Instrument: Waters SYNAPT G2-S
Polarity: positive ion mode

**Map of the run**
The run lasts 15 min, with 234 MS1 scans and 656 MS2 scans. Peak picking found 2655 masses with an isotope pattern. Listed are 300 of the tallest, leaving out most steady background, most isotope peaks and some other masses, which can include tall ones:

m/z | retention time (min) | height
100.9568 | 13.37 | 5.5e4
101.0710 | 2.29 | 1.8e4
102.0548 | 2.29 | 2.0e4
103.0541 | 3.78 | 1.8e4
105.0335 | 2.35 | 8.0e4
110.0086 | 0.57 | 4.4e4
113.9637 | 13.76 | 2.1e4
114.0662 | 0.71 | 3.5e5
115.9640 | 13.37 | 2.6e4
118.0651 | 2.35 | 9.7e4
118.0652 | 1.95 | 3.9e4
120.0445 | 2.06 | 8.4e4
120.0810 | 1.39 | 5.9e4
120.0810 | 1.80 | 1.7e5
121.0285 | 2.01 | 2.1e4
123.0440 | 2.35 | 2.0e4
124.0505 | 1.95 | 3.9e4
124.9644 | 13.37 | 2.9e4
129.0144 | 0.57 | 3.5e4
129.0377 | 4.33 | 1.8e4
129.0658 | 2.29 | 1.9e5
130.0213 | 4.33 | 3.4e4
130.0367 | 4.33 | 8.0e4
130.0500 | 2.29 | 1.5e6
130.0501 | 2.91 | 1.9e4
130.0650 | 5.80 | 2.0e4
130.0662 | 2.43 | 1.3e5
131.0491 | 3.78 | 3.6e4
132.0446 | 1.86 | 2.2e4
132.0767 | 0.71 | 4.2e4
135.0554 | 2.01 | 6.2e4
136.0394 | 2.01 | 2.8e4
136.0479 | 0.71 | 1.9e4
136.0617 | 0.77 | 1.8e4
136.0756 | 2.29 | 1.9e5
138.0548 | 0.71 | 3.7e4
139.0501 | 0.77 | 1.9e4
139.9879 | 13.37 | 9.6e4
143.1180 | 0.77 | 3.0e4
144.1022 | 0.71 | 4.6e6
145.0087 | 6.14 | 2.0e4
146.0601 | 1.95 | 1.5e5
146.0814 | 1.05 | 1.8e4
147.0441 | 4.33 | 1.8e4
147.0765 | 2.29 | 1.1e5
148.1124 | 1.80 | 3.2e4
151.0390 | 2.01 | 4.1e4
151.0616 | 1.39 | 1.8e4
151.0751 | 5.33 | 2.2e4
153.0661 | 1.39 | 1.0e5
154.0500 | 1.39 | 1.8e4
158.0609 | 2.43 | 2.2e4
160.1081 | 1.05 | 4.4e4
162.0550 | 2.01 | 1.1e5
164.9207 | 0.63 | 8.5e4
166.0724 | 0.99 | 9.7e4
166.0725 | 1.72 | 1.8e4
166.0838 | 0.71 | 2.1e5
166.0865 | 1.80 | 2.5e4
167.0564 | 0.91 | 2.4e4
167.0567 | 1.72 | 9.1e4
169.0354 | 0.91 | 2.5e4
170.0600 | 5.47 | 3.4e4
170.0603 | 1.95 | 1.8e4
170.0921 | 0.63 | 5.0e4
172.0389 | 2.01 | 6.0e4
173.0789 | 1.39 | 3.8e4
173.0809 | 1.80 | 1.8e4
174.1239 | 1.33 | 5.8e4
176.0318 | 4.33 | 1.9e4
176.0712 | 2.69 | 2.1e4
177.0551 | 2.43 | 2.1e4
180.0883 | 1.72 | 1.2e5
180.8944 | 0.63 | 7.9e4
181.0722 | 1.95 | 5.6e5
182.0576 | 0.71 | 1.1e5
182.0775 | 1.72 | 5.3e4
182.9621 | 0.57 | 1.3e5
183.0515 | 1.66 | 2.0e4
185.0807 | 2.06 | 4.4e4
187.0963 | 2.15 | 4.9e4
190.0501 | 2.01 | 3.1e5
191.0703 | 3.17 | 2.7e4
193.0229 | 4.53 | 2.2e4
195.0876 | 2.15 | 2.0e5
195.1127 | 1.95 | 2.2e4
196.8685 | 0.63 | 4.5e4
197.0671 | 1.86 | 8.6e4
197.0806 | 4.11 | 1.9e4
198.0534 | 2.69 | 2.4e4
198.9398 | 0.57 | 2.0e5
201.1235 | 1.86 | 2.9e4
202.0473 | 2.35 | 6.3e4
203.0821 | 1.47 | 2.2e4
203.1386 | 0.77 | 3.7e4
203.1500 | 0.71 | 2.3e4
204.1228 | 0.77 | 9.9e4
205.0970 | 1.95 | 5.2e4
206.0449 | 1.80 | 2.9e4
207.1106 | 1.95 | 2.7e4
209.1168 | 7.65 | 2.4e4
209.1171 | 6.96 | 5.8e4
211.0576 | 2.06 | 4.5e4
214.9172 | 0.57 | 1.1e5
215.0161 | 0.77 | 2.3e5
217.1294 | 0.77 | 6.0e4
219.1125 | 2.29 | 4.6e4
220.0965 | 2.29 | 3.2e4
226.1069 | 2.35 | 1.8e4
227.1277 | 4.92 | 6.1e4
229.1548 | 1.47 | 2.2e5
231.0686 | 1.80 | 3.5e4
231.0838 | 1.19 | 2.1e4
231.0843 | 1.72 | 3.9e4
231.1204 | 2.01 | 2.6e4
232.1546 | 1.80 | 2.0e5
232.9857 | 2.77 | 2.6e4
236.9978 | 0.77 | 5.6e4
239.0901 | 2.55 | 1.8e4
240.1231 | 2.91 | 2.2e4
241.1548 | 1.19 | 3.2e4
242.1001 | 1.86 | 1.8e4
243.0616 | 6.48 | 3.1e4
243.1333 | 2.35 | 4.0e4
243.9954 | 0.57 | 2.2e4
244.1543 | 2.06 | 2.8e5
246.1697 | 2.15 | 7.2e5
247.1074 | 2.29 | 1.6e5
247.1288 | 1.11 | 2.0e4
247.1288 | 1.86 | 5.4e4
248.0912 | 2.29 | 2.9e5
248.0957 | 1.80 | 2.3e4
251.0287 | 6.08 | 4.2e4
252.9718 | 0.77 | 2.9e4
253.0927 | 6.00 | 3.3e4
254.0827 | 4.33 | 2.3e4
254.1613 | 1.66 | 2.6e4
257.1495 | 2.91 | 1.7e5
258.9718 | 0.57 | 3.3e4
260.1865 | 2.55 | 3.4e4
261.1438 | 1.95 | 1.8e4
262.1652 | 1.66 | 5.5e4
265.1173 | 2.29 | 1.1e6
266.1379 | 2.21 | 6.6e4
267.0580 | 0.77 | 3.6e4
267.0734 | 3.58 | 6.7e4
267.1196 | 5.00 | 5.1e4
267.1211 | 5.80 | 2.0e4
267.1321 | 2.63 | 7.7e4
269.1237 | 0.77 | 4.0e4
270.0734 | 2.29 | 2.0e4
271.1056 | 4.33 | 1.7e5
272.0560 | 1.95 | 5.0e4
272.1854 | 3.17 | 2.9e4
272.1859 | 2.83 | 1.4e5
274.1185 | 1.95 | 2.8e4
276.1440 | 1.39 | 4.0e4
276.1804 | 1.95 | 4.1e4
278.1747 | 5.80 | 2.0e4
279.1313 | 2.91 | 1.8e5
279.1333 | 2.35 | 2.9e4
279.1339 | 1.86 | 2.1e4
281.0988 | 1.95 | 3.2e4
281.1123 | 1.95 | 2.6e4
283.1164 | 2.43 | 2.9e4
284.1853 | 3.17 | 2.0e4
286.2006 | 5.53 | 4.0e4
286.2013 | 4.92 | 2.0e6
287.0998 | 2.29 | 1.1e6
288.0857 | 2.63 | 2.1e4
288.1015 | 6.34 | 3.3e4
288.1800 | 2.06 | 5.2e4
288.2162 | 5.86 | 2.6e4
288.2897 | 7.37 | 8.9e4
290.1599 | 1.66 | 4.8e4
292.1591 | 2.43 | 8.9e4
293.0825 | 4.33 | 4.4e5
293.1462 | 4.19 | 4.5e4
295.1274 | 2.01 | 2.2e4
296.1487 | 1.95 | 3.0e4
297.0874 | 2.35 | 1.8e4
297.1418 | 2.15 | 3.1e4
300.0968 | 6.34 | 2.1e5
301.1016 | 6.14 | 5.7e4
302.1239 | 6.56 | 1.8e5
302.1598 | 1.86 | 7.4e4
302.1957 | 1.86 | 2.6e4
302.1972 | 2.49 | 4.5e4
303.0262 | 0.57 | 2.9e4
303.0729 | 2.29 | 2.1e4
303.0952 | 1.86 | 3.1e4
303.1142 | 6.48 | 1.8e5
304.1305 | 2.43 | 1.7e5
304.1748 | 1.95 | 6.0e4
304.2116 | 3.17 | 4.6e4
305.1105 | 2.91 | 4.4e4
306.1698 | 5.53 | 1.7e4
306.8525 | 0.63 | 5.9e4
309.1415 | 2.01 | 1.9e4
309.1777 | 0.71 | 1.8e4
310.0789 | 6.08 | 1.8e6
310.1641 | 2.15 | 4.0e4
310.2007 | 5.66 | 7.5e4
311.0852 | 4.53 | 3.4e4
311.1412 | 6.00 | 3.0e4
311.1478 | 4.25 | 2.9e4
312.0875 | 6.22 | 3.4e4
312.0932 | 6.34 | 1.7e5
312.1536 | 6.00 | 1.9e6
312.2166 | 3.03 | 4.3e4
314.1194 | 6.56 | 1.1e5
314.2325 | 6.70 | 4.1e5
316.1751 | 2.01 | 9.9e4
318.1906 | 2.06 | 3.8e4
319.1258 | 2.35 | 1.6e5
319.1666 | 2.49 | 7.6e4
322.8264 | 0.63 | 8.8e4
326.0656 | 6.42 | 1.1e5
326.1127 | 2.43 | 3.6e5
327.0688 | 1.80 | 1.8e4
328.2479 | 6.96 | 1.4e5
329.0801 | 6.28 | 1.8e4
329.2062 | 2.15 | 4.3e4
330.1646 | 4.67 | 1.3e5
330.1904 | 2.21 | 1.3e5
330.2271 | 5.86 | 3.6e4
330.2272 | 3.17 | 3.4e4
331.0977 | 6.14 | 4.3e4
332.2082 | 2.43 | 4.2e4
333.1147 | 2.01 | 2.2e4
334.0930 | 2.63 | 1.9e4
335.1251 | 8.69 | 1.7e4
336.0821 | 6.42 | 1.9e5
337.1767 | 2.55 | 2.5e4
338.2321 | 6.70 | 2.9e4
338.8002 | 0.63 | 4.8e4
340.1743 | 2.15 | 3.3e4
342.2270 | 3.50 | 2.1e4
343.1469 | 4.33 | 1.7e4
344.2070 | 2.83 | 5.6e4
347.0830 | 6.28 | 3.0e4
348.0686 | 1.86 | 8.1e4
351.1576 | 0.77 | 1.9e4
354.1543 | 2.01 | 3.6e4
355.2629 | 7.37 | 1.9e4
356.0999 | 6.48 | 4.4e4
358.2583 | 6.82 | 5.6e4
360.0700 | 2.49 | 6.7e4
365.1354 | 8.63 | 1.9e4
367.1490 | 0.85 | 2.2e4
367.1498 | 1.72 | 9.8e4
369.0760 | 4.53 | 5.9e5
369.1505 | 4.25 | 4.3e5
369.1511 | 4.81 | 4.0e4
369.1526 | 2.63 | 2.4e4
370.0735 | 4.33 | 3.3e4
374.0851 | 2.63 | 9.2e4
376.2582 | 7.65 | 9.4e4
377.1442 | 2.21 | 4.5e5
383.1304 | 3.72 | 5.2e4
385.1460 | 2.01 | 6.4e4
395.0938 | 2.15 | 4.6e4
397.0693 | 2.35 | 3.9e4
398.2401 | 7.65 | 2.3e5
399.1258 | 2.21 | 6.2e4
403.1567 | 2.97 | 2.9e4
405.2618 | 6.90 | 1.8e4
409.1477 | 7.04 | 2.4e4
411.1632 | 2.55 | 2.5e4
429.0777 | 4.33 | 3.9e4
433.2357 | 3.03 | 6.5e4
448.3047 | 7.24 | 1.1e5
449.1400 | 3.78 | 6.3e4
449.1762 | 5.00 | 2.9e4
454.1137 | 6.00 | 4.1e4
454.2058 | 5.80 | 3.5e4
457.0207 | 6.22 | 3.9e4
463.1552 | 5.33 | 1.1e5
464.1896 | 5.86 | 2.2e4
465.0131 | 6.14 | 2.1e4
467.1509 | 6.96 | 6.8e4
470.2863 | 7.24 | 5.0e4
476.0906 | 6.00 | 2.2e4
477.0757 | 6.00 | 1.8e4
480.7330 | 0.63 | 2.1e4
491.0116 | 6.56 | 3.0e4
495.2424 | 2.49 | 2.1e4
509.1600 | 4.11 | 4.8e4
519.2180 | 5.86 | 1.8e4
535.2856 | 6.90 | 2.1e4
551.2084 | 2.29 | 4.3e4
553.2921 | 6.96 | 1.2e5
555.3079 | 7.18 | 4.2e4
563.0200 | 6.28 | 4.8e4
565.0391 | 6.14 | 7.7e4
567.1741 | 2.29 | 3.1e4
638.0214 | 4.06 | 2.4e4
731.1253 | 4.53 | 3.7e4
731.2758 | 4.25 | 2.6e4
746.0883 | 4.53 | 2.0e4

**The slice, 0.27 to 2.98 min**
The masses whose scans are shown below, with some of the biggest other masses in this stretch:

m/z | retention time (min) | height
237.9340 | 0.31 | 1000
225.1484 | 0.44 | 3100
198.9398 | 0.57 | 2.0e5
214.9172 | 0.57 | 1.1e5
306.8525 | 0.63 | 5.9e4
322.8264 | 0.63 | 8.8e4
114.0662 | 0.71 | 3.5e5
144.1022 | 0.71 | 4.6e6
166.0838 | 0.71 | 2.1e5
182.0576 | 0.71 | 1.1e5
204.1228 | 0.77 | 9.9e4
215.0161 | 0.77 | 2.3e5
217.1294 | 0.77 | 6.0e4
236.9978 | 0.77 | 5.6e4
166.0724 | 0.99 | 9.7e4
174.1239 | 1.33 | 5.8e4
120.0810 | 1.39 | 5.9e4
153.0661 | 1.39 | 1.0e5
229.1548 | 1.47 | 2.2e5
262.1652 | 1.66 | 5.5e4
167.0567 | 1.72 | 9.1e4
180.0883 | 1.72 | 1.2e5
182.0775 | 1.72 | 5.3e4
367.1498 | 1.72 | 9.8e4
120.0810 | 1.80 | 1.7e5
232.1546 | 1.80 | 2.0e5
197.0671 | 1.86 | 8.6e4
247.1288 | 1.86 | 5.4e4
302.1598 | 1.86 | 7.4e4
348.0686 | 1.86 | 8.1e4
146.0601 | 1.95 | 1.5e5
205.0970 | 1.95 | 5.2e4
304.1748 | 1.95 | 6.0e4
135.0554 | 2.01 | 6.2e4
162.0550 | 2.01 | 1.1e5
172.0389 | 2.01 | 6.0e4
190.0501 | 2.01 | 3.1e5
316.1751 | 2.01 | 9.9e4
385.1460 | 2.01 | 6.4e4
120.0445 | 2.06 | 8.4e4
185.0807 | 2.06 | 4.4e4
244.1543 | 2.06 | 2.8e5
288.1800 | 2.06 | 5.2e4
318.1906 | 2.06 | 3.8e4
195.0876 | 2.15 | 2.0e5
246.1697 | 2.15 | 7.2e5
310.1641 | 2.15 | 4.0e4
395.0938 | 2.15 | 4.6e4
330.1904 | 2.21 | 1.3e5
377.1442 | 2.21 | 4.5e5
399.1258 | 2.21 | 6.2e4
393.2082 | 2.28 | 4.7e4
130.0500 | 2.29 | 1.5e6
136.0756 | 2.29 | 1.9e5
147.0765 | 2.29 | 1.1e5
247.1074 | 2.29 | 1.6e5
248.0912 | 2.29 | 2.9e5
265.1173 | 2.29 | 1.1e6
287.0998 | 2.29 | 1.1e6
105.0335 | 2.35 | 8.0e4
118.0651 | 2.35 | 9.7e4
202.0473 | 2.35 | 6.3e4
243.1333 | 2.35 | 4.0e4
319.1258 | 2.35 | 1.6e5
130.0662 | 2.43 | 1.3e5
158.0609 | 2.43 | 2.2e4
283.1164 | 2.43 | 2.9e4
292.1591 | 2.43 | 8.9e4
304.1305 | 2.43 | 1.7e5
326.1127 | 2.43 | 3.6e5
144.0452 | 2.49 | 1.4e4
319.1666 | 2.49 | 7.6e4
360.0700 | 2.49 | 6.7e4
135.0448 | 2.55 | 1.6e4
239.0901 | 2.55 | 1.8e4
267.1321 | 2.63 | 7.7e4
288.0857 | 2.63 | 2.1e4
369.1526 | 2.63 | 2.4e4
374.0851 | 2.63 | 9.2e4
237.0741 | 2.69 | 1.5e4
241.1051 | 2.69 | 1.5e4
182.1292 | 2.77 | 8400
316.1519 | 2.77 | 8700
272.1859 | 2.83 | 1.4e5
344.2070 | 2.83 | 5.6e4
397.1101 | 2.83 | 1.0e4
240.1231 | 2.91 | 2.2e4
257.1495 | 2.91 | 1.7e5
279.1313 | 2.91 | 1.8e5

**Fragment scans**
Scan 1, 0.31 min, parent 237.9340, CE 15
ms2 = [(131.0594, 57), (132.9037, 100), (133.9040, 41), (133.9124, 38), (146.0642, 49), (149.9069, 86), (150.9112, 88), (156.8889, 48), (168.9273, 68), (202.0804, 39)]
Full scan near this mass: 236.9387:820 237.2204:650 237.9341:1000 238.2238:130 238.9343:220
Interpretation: Unknown.

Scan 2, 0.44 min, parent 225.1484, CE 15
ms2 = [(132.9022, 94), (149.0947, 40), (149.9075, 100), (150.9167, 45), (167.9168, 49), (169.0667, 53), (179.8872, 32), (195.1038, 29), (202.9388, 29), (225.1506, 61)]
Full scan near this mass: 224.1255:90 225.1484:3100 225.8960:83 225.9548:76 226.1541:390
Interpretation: Best ion formula, uncertain: C13H21O3+. This spectrum alone may not be enough to confirm it. Much of the strong signal is not assigned to this ion.

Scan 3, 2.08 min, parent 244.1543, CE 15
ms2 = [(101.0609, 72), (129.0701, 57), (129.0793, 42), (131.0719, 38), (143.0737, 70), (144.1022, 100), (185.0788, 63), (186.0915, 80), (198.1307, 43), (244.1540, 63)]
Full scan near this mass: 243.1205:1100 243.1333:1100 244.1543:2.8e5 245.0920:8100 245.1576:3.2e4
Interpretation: Best ion formula, uncertain: C12H22NO4+. A better scan would help confirm this. Much of the strong signal is not assigned to this ion.

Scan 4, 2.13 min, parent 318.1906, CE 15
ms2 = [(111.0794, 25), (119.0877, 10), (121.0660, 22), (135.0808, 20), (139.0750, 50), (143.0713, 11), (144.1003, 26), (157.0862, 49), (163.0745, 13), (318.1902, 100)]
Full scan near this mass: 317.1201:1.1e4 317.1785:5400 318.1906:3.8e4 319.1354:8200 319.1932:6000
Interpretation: Likely the lipid CAR 8:1;O2 (C15H27NO6, [M+H]+). A better scan would help confirm this. Confidence 0.73.
Peak formulas, by exact mass: 111.0794 = C7H11O+ | 121.0660 = C8H9O+ | 135.0808 = C9H11O+ | 139.0750 = C8H11O2+ | 143.0713 = C7H11O3+ | 157.0862 = C8H13O3+ | 163.0745 = C10H11O2+ | 318.1902 = C15H28NO6+ (precursor)

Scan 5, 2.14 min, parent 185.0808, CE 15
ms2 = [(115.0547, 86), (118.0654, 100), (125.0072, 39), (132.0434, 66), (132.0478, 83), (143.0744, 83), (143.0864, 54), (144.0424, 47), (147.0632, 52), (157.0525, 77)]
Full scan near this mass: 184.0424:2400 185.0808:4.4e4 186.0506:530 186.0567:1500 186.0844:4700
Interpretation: Fragments with one fitting formula: 118.0654 C8H8N+. Formula candidates: C10H9N4+ 0.13.

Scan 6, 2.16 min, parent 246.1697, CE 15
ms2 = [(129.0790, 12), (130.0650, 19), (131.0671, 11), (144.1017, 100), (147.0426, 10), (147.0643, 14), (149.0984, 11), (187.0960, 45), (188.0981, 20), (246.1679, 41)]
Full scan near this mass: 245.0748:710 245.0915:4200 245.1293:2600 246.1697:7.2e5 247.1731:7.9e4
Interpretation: Best ion formula, uncertain: C12H24NO4+. Confidence 0.58.
Peak formulas, by exact mass: 130.0650 = C9H8N+ | 144.1017 = C7H14NO2+ | 147.0643 = C6H11O4+ (C6H13N lost) | 187.0960 = C9H15O4+ (C3H9N lost) | 246.1679 = C12H24NO4+ (precursor)

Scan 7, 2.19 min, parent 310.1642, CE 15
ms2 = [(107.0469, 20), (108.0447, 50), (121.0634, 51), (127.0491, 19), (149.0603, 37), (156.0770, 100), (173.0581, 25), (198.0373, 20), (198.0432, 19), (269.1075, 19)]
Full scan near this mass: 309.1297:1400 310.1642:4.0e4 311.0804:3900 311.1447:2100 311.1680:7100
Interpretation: Ion formula C16H24NO5+; adduct and structure open. A better scan would help confirm this.

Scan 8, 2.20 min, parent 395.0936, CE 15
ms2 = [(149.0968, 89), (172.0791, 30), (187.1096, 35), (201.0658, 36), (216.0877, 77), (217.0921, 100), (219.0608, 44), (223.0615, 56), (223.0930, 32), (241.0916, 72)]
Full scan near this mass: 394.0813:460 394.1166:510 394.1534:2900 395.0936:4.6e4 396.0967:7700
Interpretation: Best ion formula, uncertain: C16H20NaO10+. A better scan would help confirm this.

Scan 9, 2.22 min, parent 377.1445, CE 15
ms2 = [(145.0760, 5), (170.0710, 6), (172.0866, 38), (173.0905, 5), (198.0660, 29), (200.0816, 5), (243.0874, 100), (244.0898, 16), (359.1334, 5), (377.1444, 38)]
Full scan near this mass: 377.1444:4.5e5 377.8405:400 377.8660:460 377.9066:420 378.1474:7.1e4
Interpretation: Riboflavin, C17H20N4O6, [M+H]+, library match (level 2). SMILES Cc1cc2nc3c(=O)[nH]c(=O)nc-3n(CC(O)C(O)C(O)CO)c2cc1C Stereochemistry is not determined.
Peak formulas, by exact mass: 172.0866 = C10H10N3+ | 198.0660 = C11H8N3O+ | 200.0816 = C11H10N3O+ | 359.1334 = C17H19N4O5+ (H2O lost) | 377.1444 = C17H21N4O6+ (precursor)

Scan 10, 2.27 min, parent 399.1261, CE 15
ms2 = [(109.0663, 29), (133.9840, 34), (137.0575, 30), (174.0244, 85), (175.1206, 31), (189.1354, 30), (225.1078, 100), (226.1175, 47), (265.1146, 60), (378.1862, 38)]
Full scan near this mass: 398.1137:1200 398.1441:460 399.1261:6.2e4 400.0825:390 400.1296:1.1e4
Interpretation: Comes out with scan 9, and together they fit one molecule, C17H20N4O6, as [M+H]+ there and [M+Na]+ here. The ion is then C17H20N4NaO6+.

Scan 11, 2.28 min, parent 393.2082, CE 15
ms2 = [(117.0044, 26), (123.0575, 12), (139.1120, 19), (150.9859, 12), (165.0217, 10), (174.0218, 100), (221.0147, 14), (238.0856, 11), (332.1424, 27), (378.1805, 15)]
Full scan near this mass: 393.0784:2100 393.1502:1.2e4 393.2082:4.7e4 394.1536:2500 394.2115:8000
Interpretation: Best ion formula, uncertain: C16H34NaO9+. This ion alone may not settle the call. Much of the strong signal is not assigned to this ion.

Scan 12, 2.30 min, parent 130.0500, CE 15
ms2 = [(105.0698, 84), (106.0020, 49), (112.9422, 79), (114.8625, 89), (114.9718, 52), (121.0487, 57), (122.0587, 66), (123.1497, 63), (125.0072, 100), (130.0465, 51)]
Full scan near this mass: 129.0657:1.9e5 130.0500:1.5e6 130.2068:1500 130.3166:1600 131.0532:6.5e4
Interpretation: Best ion formula, uncertain: C5H8NO3+. Much of the strong signal is not assigned to this ion.

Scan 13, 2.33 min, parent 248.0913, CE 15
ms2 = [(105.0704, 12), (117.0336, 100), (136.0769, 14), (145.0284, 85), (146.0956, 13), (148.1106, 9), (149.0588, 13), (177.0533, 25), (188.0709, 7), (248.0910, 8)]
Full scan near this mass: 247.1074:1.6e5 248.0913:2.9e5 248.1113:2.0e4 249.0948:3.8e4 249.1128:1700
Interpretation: Likely formula C13H13NO4 ([M+H]+, ion C13H14NO4+). Confidence 0.77.
Peak formulas, by exact mass: 105.0704 = C8H9+ | 117.0336 = C8H5O+ | 136.0769 = C8H10NO+ | 145.0284 = C9H5O2+ | 146.0956 = C10H12N+ | 149.0588 = C9H9O2+ (C4H5NO2 lost) | 177.0533 = C10H9O3+ (C3H5NO lost) | 188.0709 = C11H10NO2+ (C2H4O2 lost) | 248.0910 = C13H14NO4+ (precursor)
Chance of each structure for C13H13NO4 [M+H]+: 2-cyanoethyl (E)-3-(4-hydroxy-3-methoxyphenyl)prop-2-enoate, COc1cc(C=CC(=O)OCCC#N)ccc1O, p=0.22 | C=CC(=O)NC(=O)C=Cc1ccc(O)c(OC)c1 (in silico), p=0.04 | not listed, p=0.74

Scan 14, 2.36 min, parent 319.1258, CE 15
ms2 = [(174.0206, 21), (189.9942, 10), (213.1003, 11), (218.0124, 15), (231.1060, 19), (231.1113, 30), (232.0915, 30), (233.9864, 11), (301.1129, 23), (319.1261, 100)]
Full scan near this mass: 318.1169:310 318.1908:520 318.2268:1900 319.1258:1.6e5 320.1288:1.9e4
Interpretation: Ion formula C14H20N2NaO5+; adduct and structure open. A better scan would help confirm this.

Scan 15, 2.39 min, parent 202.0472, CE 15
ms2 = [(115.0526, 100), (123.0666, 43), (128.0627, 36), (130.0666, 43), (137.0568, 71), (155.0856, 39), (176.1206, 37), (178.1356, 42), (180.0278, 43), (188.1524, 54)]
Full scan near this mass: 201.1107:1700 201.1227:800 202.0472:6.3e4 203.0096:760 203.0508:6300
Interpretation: Best ion formula, uncertain: C9H9NNaO3+. Much of the strong signal is not assigned to this ion.

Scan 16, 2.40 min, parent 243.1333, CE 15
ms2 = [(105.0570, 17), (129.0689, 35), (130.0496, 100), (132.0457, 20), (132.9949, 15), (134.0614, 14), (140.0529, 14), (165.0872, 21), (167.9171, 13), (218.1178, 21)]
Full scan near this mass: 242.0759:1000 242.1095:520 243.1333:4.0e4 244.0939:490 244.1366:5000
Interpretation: Likely formula C11H18N2O4 ([M+H]+, ion C11H19N2O4+). A better scan would help confirm this. Confidence 0.88.
Peak formulas, by exact mass: 129.0689 = C10H9+ | 130.0496 = C5H8NO3+ | 132.0457 = C8H6NO+ | 134.0614 = C8H8NO+ | 165.0872 = C5H13N2O4+ (C6H6 lost)
Chance of each structure for C11H18N2O4 [M+H]+: C=CCCCC(=O)NC(CCC(N)=O)C(=O)O (in silico), p=0.15 | not listed, p=0.85

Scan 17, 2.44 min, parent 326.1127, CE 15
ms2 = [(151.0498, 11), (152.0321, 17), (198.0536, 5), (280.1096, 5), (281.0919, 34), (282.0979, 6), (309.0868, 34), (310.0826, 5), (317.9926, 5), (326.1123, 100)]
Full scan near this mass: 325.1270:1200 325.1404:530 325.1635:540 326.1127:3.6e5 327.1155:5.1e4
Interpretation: Tentatively indol-3-ylacetylglutamine, NC(=O)CCC(NC(=O)Cc1c[nH]c2ccccc12)C(=O)O (C15H17N3O4, [M+Na]+). Confidence 0.69. Class: Carboxylic acids and derivatives. A better scan would help confirm this.
Peak formulas, by exact mass: 151.0498 = C7H7N2O2+ | 152.0321 = C5H7NNaO3+ | 281.0919 = C14H14N2NaO3+ (CH3NO lost) | 309.0868 = C15H14N2NaO4+ (NH3 lost) | 310.0826 = C14H13N3NaO4+ (CH4 lost) | 326.1123 = C15H17N3NaO4+ (precursor)
Chance of each structure for C15H17N3O4 [M+Na]+: indol-3-ylacetylglutamine, NC(=O)CCC(NC(=O)Cc1c[nH]c2ccccc12)C(=O)O, p=0.69 | NC(=O)CCC(NC(=O)Cc1cc2ccccc2[nH]1)C(=O)O, p=0.03 | not listed, p=0.28

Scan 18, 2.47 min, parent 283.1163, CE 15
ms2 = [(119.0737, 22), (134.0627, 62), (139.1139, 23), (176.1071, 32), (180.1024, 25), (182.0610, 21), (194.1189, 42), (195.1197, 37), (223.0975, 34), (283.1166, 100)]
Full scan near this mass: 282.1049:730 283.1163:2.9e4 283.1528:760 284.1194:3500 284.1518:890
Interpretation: Unassigned.

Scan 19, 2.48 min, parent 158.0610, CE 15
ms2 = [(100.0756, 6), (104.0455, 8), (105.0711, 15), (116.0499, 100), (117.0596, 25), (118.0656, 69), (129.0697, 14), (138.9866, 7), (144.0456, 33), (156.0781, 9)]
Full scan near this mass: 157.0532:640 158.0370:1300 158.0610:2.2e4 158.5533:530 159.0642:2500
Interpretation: Ion formula C10H8NO+; adduct and structure open. A better scan would help confirm this. Confidence 0.96.
Peak formulas, by exact mass: 116.0499 = C8H6N+ (C2H2O lost) | 144.0456 = C9H6NO+ (CH2 lost)

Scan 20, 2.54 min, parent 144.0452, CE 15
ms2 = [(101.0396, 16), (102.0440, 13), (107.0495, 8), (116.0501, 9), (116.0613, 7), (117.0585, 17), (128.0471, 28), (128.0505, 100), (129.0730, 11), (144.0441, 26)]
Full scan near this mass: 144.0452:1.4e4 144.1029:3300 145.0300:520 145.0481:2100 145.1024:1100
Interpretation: Elutes with scan 19, whose fragments include this mass, so it may be a piece broken off in the ion source. From this scan alone: Best ion formula, uncertain: C9H6NO+. A better scan would help confirm this.

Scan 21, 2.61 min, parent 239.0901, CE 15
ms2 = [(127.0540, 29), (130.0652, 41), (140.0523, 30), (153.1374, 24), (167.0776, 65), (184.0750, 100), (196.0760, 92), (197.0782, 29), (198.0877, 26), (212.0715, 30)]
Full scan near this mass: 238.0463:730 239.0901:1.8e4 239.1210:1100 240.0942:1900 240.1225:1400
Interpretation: Fragments with one fitting formula: 130.0652 C9H8N+.

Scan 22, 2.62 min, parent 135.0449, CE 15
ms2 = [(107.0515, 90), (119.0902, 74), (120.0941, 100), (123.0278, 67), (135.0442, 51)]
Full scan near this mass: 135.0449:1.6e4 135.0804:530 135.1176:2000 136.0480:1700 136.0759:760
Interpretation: Ion formula C8H7O2+; adduct and structure open. A better scan would help confirm this. Much of the strong signal is not assigned to this ion.

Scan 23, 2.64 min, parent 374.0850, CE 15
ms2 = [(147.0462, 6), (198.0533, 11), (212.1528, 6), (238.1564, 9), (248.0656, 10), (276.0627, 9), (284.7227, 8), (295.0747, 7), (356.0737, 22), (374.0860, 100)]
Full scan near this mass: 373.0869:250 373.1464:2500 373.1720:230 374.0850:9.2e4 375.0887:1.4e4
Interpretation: Losses from the precursor: H2O to 356.0737, C6H8O6 to 198.0533.

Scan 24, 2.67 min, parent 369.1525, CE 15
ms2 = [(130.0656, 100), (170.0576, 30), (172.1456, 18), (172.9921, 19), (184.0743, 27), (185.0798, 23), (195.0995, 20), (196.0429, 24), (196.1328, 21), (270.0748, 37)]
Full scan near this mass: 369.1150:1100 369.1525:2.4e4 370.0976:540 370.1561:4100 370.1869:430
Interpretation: Best ion formula, uncertain: C16H26NaO8+. A better scan would help confirm this. Much of the strong signal is not assigned to this ion.

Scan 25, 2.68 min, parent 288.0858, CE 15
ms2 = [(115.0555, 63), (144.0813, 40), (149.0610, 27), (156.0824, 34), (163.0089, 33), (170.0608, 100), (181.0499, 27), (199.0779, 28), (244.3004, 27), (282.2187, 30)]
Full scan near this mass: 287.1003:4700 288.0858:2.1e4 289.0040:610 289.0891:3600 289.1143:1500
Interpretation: Best ion formula, uncertain: C15H14NO5+. Much of the strong signal is not assigned to this ion.

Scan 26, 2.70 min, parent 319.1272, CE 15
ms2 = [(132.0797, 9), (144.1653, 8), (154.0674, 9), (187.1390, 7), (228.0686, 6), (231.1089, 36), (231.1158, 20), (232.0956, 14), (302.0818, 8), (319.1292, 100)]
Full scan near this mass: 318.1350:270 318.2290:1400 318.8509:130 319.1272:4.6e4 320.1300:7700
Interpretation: Ion formula C14H20N2NaO5+; adduct and structure open. A better scan would help confirm this.

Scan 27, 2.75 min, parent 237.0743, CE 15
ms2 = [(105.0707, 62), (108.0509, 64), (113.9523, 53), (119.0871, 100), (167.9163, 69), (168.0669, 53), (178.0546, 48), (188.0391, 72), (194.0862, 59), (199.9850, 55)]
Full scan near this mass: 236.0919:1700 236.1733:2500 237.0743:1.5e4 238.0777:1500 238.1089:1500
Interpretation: Fragments with one fitting formula: 105.0707 C8H9+.

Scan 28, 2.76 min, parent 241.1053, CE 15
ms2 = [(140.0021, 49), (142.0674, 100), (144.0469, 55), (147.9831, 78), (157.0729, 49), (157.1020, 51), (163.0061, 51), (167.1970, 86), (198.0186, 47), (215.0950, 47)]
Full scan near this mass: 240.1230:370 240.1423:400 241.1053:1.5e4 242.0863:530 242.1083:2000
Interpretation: Fragments with one fitting formula: 157.1020 C12H13+.

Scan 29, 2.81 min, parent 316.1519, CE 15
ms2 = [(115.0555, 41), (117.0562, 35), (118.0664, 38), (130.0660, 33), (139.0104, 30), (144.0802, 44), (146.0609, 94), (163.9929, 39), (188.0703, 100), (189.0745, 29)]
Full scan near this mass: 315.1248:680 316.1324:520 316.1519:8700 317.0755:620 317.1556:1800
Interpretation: Best ion formula, uncertain: C16H23NNaO4+. This ion alone may not settle the call.

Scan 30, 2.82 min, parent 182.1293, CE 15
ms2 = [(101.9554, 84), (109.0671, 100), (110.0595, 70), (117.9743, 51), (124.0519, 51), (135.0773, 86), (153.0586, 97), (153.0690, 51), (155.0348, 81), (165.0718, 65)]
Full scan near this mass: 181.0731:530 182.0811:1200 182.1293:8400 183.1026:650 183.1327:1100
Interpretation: Ion formula C9H16N3O+; adduct and structure open. A better scan would help confirm this. Much of the strong signal is not assigned to this ion.

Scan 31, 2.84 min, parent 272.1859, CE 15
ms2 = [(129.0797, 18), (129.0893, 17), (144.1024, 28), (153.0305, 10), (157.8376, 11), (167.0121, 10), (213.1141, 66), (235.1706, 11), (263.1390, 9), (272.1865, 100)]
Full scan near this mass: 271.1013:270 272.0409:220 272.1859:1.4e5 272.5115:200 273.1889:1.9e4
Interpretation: Best ion formula, uncertain: C14H26NO4+. Confidence 0.55.
Peak formulas, by exact mass: 144.1024 = C7H14NO2+ | 213.1141 = C11H17O4+ (C3H9N lost) | 272.1865 = C14H26NO4+ (precursor)

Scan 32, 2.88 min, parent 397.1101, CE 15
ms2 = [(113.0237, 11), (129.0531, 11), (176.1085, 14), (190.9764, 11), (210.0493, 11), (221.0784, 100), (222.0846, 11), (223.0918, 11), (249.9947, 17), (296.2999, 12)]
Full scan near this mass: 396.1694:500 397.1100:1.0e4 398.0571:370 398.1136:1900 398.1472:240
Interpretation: Best ion formula, uncertain: C16H22NaO10+. Confidence 0.60.
Peak formulas, by exact mass: 113.0237 = C5H5O3+ | 129.0531 = C4H10NaO3+ | 221.0784 = C10H14NaO4+

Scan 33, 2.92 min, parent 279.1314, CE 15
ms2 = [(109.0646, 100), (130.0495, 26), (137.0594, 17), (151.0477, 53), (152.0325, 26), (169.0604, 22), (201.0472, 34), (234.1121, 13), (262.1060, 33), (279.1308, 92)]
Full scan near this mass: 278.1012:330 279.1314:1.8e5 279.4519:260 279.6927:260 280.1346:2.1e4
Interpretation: Best ion formula, uncertain: C12H20N2NaO4+. A better scan would help confirm this. Confidence 0.84.
Peak formulas, by exact mass: 109.0646 = C7H9O+ | 130.0495 = C5H8NO3+ | 137.0594 = C8H9O2+ | 151.0477 = C5H8N2NaO2+ | 152.0325 = C5H7NNaO3+ | 169.0604 = C7H9N2O3+ | 234.1121 = C11H17NNaO3+ (CH3NO lost) | 262.1060 = C12H17NNaO4+ (NH3 lost) | 279.1308 = C12H20N2NaO4+ (precursor)

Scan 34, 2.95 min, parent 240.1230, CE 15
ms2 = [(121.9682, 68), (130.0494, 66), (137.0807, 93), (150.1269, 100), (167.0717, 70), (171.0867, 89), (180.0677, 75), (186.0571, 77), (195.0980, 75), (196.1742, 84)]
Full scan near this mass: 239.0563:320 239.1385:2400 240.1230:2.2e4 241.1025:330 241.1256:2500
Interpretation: Best ion formula, uncertain: C12H18NO4+. Much of the strong signal is not assigned to this ion.

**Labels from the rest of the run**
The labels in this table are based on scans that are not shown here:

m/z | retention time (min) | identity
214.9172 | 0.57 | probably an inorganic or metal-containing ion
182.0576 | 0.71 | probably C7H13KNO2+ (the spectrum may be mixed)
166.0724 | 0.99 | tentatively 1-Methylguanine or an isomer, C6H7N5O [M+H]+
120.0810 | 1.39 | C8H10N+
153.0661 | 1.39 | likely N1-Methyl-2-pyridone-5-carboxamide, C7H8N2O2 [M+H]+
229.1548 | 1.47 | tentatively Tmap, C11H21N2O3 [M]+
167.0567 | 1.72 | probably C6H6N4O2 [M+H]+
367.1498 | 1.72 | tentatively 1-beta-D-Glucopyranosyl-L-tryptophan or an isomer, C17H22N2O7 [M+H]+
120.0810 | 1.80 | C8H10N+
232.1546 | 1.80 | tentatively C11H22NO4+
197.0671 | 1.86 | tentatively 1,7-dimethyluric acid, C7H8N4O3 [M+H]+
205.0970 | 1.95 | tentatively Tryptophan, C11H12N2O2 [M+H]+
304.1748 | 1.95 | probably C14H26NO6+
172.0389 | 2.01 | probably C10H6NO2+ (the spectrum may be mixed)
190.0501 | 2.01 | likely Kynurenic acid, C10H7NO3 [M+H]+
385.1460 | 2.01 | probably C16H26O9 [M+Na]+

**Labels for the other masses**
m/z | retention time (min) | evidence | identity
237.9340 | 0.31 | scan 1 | not assigned
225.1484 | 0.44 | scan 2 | tentatively C13H21O3+ (the spectrum may be mixed)
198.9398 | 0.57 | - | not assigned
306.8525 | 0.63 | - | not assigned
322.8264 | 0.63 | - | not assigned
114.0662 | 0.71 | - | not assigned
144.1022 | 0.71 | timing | probably [M+H]+ of the molecule that gives 182.0576 (C7H13NO2)
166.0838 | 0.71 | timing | probably [M+Na]+ of the molecule that gives 182.0576 (C7H13NO2)
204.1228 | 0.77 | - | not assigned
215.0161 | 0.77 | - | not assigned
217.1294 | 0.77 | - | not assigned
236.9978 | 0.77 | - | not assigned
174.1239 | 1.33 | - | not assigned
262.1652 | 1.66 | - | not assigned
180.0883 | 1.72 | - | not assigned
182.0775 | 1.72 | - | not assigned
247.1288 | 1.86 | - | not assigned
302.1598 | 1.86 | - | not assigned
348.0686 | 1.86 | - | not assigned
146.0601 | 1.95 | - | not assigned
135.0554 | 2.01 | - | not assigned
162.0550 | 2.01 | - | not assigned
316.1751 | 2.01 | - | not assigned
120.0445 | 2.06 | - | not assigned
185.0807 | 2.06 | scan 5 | not assigned
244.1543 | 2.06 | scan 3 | tentatively C12H22NO4+ (the spectrum may be mixed)
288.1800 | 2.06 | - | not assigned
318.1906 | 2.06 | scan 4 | likely CAR 8:1;O2, C15H27NO6 [M+H]+
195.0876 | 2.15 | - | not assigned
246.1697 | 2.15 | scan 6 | tentatively C12H24NO4+
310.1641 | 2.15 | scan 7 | probably C16H24NO5+
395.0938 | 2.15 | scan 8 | tentatively C16H20NaO10+
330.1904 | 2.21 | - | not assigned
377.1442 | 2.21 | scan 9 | putatively Riboflavin, C17H20N4O6 [M+H]+
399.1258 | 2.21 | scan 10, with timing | probably [M+Na]+ of the molecule that gives 377.1442 (putatively Riboflavin)
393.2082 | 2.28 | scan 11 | tentatively C16H34NaO9+ (the spectrum may be mixed)
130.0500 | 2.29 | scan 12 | tentatively C5H8NO3+ (the spectrum may be mixed)
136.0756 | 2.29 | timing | probably an in-source fragment of the molecule that gives 248.0912 (C13H13NO4)
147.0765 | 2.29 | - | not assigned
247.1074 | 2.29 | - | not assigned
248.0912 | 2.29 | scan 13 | probably C13H13NO4 [M+H]+
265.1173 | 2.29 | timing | probably [M+NH4]+ of the molecule that gives 248.0912 (C13H13NO4)
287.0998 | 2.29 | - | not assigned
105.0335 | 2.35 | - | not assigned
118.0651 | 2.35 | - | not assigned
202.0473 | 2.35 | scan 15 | tentatively C9H9NNaO3+ (the spectrum may be mixed)
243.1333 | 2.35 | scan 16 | probably C11H18N2O4 [M+H]+
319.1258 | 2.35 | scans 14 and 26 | probably C14H20N2NaO5+
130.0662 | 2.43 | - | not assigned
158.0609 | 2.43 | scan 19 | probably C10H8NO+
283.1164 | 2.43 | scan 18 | not assigned
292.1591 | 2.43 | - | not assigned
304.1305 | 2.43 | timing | probably [M+H]+ of the molecule that gives 326.1127 (tentatively indol-3-ylacetylglutamine)
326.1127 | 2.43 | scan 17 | tentatively indol-3-ylacetylglutamine, C15H17N3O4 [M+Na]+
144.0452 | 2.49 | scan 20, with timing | C9H6NO+, probably an in-source fragment of the molecule that gives 158.0609 (C10H8NO+)
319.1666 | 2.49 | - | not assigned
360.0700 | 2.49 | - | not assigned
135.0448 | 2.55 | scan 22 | probably C8H7O2+ (the spectrum may be mixed)
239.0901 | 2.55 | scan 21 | not assigned
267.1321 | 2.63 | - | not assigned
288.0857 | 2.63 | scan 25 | tentatively C15H14NO5+ (the spectrum may be mixed)
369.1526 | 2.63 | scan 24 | tentatively C16H26NaO8+ (the spectrum may be mixed)
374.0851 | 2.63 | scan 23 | not assigned
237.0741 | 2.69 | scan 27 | not assigned
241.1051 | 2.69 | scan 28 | not assigned
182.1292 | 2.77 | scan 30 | probably C9H16N3O+ (the spectrum may be mixed)
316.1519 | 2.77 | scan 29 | tentatively C16H23NNaO4+
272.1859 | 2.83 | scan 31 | tentatively C14H26NO4+
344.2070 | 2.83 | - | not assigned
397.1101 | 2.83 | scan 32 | tentatively C16H22NaO10+
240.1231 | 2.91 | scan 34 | tentatively C12H18NO4+ (the spectrum may be mixed)
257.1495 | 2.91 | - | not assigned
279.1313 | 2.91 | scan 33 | tentatively C12H20N2NaO4+

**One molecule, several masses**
- At 0.71 min, 3 masses probably come from one molecule, C7H13NO2: 182.0576 [M+K]+, 144.1022 [M+H]+ and 166.0838 [M+Na]+.
- At 2.21 min, 2 masses probably come from one molecule, putatively Riboflavin (C17H20N4O6): 377.1442 [M+H]+ and 399.1258 [M+Na]+.
- At 2.29 min, 3 masses probably come from one molecule, C13H13NO4: 248.0912 [M+H]+, 265.1173 [M+NH4]+ and 136.0756 fragment.
- At 2.43 min, 2 masses probably come from one molecule, tentatively indol-3-ylacetylglutamine (C15H17N3O4): 326.1127 [M+Na]+ and 304.1305 [M+H]+.